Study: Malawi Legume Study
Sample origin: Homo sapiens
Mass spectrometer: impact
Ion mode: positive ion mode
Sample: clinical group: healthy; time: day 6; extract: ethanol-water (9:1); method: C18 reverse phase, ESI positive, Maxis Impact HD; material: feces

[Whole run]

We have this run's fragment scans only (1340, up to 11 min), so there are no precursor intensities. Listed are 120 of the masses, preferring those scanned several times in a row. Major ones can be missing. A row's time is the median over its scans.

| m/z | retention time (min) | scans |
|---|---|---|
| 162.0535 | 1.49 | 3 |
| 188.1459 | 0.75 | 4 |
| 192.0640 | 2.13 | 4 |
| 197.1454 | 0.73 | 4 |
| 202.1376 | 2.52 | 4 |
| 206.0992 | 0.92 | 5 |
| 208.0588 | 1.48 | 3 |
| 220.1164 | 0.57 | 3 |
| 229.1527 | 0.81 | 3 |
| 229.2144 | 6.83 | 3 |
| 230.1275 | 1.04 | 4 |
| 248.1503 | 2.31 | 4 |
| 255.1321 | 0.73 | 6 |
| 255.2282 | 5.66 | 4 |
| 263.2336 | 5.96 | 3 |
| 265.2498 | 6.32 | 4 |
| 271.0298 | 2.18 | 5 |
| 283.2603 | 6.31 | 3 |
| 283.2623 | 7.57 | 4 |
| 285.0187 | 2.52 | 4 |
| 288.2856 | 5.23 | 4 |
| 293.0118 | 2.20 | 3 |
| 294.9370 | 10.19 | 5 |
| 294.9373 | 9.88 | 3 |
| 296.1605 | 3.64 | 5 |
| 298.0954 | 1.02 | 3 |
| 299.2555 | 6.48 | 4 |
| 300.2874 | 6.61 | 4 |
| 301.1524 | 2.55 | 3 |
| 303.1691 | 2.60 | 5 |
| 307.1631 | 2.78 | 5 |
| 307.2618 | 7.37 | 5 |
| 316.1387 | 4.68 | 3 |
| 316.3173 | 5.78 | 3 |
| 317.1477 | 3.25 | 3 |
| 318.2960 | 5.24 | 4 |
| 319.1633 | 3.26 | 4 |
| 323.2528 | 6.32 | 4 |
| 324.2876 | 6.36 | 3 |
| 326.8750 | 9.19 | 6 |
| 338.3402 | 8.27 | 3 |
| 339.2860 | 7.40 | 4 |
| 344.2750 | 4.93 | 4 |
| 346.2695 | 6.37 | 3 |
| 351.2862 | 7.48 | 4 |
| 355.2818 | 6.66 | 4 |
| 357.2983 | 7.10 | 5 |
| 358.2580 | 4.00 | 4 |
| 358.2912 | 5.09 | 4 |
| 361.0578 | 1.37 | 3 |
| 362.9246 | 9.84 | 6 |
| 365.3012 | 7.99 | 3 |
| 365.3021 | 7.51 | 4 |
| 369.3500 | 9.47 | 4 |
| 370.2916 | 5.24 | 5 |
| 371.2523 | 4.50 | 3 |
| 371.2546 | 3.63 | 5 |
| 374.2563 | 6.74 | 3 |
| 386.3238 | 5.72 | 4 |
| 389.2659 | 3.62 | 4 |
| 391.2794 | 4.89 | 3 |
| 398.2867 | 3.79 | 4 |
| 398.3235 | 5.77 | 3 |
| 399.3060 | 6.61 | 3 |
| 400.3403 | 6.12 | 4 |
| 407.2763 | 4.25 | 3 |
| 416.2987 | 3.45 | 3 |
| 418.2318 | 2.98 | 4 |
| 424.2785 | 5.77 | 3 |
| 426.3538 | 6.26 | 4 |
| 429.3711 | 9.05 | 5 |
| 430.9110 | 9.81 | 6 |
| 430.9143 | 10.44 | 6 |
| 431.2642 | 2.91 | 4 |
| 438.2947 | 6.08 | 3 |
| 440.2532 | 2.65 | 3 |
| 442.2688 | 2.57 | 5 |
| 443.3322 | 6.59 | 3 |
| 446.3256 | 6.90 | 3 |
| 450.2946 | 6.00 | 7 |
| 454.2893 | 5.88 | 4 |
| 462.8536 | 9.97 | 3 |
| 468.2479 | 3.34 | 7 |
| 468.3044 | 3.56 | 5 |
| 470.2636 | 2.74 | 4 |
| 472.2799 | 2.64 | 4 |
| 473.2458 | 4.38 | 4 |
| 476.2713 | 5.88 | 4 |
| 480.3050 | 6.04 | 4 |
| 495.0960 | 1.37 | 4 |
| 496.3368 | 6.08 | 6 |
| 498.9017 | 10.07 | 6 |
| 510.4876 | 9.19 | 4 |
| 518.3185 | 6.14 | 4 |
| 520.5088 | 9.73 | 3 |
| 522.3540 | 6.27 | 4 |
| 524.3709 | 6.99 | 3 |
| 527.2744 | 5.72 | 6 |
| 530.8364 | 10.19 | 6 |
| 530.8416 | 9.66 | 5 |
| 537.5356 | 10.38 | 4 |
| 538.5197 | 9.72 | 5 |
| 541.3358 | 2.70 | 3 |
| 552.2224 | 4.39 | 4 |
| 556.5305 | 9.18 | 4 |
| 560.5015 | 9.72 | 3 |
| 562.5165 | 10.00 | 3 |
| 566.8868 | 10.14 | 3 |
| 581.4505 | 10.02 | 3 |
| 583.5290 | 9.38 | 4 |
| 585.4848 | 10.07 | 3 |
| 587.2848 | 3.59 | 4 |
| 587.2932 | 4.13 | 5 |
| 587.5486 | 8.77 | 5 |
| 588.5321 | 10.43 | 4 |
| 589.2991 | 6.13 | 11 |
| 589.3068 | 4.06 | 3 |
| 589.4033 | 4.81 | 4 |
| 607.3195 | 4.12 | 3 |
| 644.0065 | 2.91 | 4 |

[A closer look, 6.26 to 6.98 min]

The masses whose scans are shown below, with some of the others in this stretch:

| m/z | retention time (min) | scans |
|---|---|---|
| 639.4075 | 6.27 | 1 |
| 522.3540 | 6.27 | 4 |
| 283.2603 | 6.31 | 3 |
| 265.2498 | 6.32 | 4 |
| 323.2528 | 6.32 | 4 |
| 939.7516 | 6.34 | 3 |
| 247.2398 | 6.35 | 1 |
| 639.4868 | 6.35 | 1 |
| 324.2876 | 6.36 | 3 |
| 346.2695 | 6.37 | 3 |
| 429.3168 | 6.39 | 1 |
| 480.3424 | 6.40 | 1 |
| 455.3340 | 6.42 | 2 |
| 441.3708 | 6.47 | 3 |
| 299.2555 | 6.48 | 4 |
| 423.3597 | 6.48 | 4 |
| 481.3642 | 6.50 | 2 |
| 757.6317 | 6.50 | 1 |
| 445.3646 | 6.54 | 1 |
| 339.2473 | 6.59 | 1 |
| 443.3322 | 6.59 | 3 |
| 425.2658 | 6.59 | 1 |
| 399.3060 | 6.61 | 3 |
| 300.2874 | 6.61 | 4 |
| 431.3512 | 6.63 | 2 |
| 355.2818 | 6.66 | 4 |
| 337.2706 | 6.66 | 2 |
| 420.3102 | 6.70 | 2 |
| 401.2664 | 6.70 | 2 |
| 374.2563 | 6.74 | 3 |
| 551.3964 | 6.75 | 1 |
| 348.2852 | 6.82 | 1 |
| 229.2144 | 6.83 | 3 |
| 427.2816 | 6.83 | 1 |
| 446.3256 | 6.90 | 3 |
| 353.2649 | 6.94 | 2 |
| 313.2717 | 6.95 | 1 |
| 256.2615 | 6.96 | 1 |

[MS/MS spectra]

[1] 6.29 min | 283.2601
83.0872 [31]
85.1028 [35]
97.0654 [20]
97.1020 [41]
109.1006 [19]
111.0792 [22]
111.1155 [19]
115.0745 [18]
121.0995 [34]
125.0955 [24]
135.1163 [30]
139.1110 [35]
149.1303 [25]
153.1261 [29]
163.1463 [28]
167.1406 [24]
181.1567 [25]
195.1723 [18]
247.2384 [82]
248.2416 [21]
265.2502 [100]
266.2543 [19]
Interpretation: Neutral losses: H2O to 265.2502, 2 H2O to 247.2384. No formula scored well. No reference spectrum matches.

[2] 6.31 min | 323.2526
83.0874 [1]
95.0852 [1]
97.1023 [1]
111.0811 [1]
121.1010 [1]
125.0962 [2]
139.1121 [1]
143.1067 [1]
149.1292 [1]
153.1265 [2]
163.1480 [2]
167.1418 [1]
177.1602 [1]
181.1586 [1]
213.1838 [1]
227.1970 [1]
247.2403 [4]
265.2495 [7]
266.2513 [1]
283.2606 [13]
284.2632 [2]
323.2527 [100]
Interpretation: Fragments with one fitting formula: 163.1480 C12H19+, 121.1010 C9H13+, 111.0811 C7H11O+, 97.1023 C7H13+, 95.0852 C7H11+. No formula scored well. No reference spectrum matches.

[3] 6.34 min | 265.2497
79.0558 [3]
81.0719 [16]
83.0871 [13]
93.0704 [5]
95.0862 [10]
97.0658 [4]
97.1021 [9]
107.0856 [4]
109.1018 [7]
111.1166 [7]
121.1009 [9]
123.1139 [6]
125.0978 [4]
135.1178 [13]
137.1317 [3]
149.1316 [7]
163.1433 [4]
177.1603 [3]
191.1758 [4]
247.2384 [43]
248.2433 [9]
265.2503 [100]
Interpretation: Neutral losses: H2O to 247.2384. Fragments with one fitting formula: 163.1433 C7H19N2O2+. No formula scored well. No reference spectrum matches.

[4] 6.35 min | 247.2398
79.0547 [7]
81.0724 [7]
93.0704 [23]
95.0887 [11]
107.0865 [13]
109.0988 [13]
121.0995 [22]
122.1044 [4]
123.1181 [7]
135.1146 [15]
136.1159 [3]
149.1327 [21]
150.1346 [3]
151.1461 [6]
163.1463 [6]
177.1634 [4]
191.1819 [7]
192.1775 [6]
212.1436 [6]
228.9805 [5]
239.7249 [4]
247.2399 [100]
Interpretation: No formula scored well. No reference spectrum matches.

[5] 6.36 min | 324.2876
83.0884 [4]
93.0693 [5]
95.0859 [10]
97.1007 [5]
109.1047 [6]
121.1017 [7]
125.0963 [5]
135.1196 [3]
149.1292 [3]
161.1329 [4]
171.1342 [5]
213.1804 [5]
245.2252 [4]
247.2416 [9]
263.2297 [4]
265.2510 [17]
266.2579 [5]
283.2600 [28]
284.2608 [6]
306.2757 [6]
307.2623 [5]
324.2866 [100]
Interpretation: Neutral losses: NH3 to 307.2623, H2O to 306.2757. Fragments with one fitting formula: 121.1017 C9H13+, 97.1007 C7H13+, 95.0859 C7H11+. No formula scored well. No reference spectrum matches.

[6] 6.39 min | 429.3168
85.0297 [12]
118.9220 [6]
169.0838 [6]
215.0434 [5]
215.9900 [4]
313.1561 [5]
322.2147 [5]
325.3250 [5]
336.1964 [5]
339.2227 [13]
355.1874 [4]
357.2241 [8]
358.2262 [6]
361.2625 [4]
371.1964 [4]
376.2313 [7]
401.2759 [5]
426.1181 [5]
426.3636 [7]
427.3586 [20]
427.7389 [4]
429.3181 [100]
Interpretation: Fragments with one fitting formula: 85.0297 C4H5O2+. No formula scored well. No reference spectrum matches.

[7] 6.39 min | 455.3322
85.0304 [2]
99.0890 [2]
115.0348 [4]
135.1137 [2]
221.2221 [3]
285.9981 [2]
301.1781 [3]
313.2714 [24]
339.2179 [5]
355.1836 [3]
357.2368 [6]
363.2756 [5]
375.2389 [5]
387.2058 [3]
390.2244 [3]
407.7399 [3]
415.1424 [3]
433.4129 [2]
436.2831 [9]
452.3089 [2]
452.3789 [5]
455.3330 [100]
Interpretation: Best ion formula, uncertain: C24H48NaO6+. A better scan would help confirm this.

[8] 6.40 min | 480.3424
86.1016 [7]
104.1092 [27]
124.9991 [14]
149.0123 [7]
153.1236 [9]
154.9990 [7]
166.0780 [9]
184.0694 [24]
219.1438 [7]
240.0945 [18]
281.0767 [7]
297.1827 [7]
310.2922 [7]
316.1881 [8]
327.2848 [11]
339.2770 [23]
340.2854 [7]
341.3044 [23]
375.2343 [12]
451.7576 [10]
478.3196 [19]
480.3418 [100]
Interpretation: Ion formula C24H51NO6P+; adduct and structure open. A better scan would help confirm this.

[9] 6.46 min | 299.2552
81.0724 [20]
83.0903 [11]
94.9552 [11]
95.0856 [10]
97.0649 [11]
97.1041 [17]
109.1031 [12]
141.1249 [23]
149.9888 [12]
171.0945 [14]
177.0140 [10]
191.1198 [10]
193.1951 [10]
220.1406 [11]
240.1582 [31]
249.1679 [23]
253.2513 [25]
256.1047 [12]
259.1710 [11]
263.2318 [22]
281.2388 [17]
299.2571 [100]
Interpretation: Neutral losses: CH2O2 to 253.2513. Fragments with one fitting formula: 95.0856 C7H11+. No formula scored well. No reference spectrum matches.

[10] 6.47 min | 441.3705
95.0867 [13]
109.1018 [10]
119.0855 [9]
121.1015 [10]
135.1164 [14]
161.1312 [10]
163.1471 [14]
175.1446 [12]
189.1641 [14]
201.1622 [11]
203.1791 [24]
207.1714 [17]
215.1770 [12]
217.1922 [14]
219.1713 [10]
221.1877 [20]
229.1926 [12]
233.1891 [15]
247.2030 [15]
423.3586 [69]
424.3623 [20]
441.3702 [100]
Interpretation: Best ion formula, uncertain: C30H49O2+. A better scan would help confirm this.

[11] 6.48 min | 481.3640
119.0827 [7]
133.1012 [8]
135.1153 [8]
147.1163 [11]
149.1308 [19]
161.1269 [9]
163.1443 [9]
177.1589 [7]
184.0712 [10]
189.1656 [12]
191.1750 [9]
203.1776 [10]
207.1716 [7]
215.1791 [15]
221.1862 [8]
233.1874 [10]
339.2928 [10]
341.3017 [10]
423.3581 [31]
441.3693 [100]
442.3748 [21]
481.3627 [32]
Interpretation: C30H50NaO3+; most likely C30H50O3 as [M+Na]+. No structure assigned. A better scan would help confirm this. (p = 0.78).
Annotated peaks:
- 481.3627 = precursor
- 423.3581 = C28H48NaO+ loss of C2H2O2
- 233.1874 = C14H26NaO+
- 221.1862 = C13H26NaO+
- 215.1791 = C16H23+
- 207.1716 = C12H24NaO+
- 147.1163 = C11H15+
- 133.1012 = C10H13+

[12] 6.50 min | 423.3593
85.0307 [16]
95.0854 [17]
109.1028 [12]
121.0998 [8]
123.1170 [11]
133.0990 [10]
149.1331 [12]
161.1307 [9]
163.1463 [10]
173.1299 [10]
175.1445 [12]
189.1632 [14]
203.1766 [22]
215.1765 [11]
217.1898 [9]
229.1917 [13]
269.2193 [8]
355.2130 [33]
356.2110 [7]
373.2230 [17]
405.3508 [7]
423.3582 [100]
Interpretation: Elutes with scan 11, and the two masses fit one molecule, C30H50O3, as [M+Na]+ there and [M+H-2H2O]+ here. Going by this scan only: Neutral losses: H2O to 405.3508. Fragments with one fitting formula: 149.1331 C11H17+, 123.1170 C9H15+, 95.0854 C7H11+. No formula scored well. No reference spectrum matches.

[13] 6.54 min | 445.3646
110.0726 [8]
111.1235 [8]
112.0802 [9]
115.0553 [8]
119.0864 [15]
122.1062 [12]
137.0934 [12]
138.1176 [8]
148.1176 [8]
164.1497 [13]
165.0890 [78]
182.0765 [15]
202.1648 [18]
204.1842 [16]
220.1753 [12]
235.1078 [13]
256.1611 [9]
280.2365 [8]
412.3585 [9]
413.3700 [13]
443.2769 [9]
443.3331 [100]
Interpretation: Best ion formula, uncertain: C29H49O3+. A better scan would help confirm this. Some main peaks are unassigned, so the spectrum may be mixed.

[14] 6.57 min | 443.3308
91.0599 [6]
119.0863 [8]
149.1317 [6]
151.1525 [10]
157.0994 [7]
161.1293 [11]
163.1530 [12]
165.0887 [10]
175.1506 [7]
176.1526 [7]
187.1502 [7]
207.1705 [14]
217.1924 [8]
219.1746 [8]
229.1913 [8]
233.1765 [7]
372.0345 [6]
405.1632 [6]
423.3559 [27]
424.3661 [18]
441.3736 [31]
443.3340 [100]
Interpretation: Fragments with one fitting formula: 119.0863 C9H11+. No formula scored well. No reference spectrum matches.

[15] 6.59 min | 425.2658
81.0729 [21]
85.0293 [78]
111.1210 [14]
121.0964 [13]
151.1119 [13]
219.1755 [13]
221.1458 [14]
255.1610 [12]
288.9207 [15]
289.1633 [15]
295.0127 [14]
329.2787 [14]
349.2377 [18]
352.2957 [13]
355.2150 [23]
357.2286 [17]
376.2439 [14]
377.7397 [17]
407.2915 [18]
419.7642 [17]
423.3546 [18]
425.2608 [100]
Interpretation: Fragments with one fitting formula: 121.0964 C4H13N2O2+, 85.0293 C4H5O2+. No formula scored well. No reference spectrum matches.

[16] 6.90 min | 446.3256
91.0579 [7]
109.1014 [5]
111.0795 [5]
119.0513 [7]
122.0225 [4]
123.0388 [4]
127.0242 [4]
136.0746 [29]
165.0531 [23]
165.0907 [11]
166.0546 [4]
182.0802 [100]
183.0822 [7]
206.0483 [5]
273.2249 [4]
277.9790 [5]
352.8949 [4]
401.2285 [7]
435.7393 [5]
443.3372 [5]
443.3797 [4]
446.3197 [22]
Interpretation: Ion formula C27H44NO4+; adduct and structure open. (p = 0.98).
Annotated peaks:
- 182.0802 = C9H12NO3+
- 165.0907 = C10H13O2+
- 136.0746 = C8H10NO+
- 111.0795 = C7H11O+
- 109.1014 = C8H13+

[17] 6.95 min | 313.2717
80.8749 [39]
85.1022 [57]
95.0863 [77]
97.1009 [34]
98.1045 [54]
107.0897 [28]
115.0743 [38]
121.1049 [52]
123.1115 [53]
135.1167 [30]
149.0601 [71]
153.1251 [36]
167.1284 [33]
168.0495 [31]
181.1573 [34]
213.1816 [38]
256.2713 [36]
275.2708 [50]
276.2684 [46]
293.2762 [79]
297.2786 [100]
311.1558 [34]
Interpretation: Fragments with one fitting formula: 97.1009 C7H13+, 95.0863 C7H11+, 85.1022 C6H13+. No formula scored well. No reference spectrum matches.

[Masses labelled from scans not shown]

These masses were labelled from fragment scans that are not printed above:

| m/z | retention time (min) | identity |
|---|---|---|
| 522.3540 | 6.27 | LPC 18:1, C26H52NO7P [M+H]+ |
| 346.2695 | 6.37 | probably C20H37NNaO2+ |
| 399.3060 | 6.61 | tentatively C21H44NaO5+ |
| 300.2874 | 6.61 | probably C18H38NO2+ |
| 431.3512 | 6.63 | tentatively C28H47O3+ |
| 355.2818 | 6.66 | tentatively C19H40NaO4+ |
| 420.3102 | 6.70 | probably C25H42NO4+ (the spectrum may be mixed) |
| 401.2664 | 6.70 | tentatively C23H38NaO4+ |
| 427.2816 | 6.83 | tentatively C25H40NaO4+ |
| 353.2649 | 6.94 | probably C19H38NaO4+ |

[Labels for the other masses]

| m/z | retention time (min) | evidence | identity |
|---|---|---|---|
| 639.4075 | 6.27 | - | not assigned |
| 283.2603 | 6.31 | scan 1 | not assigned |
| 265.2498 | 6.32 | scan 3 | not assigned |
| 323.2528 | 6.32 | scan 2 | not assigned |
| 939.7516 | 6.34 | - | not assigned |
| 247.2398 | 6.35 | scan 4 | not assigned |
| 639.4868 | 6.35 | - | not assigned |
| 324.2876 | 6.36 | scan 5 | not assigned |
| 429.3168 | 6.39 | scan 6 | not assigned |
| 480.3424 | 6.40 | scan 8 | probably C24H51NO6P+ |
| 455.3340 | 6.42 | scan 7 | tentatively C24H48NaO6+ |
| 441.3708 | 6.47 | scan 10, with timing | probably [M+H-H2O]+ of the molecule that gives 481.3642 (C30H50O3) |
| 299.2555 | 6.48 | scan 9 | not assigned |
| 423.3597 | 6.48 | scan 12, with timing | probably [M+H-2H2O]+ of the molecule that gives 481.3642 (C30H50O3) |
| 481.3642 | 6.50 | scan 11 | probably C30H50O3 [M+Na]+ |
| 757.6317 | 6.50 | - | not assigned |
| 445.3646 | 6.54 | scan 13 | tentatively C29H49O3+ (the spectrum may be mixed) |
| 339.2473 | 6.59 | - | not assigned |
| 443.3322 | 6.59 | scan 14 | not assigned |
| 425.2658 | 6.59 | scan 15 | not assigned |
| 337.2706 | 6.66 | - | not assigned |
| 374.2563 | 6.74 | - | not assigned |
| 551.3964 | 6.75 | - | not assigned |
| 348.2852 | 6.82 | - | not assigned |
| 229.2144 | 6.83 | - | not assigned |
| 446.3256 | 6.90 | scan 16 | C27H44NO4+ |
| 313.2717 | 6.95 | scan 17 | not assigned |
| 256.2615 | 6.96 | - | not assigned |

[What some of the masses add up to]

- At 6.50 min, 3 masses probably come from one molecule, C30H50O3: 481.3642 [M+Na]+, 441.3708 [M+H-H2O]+ and 423.3597 [M+H-2H2O]+.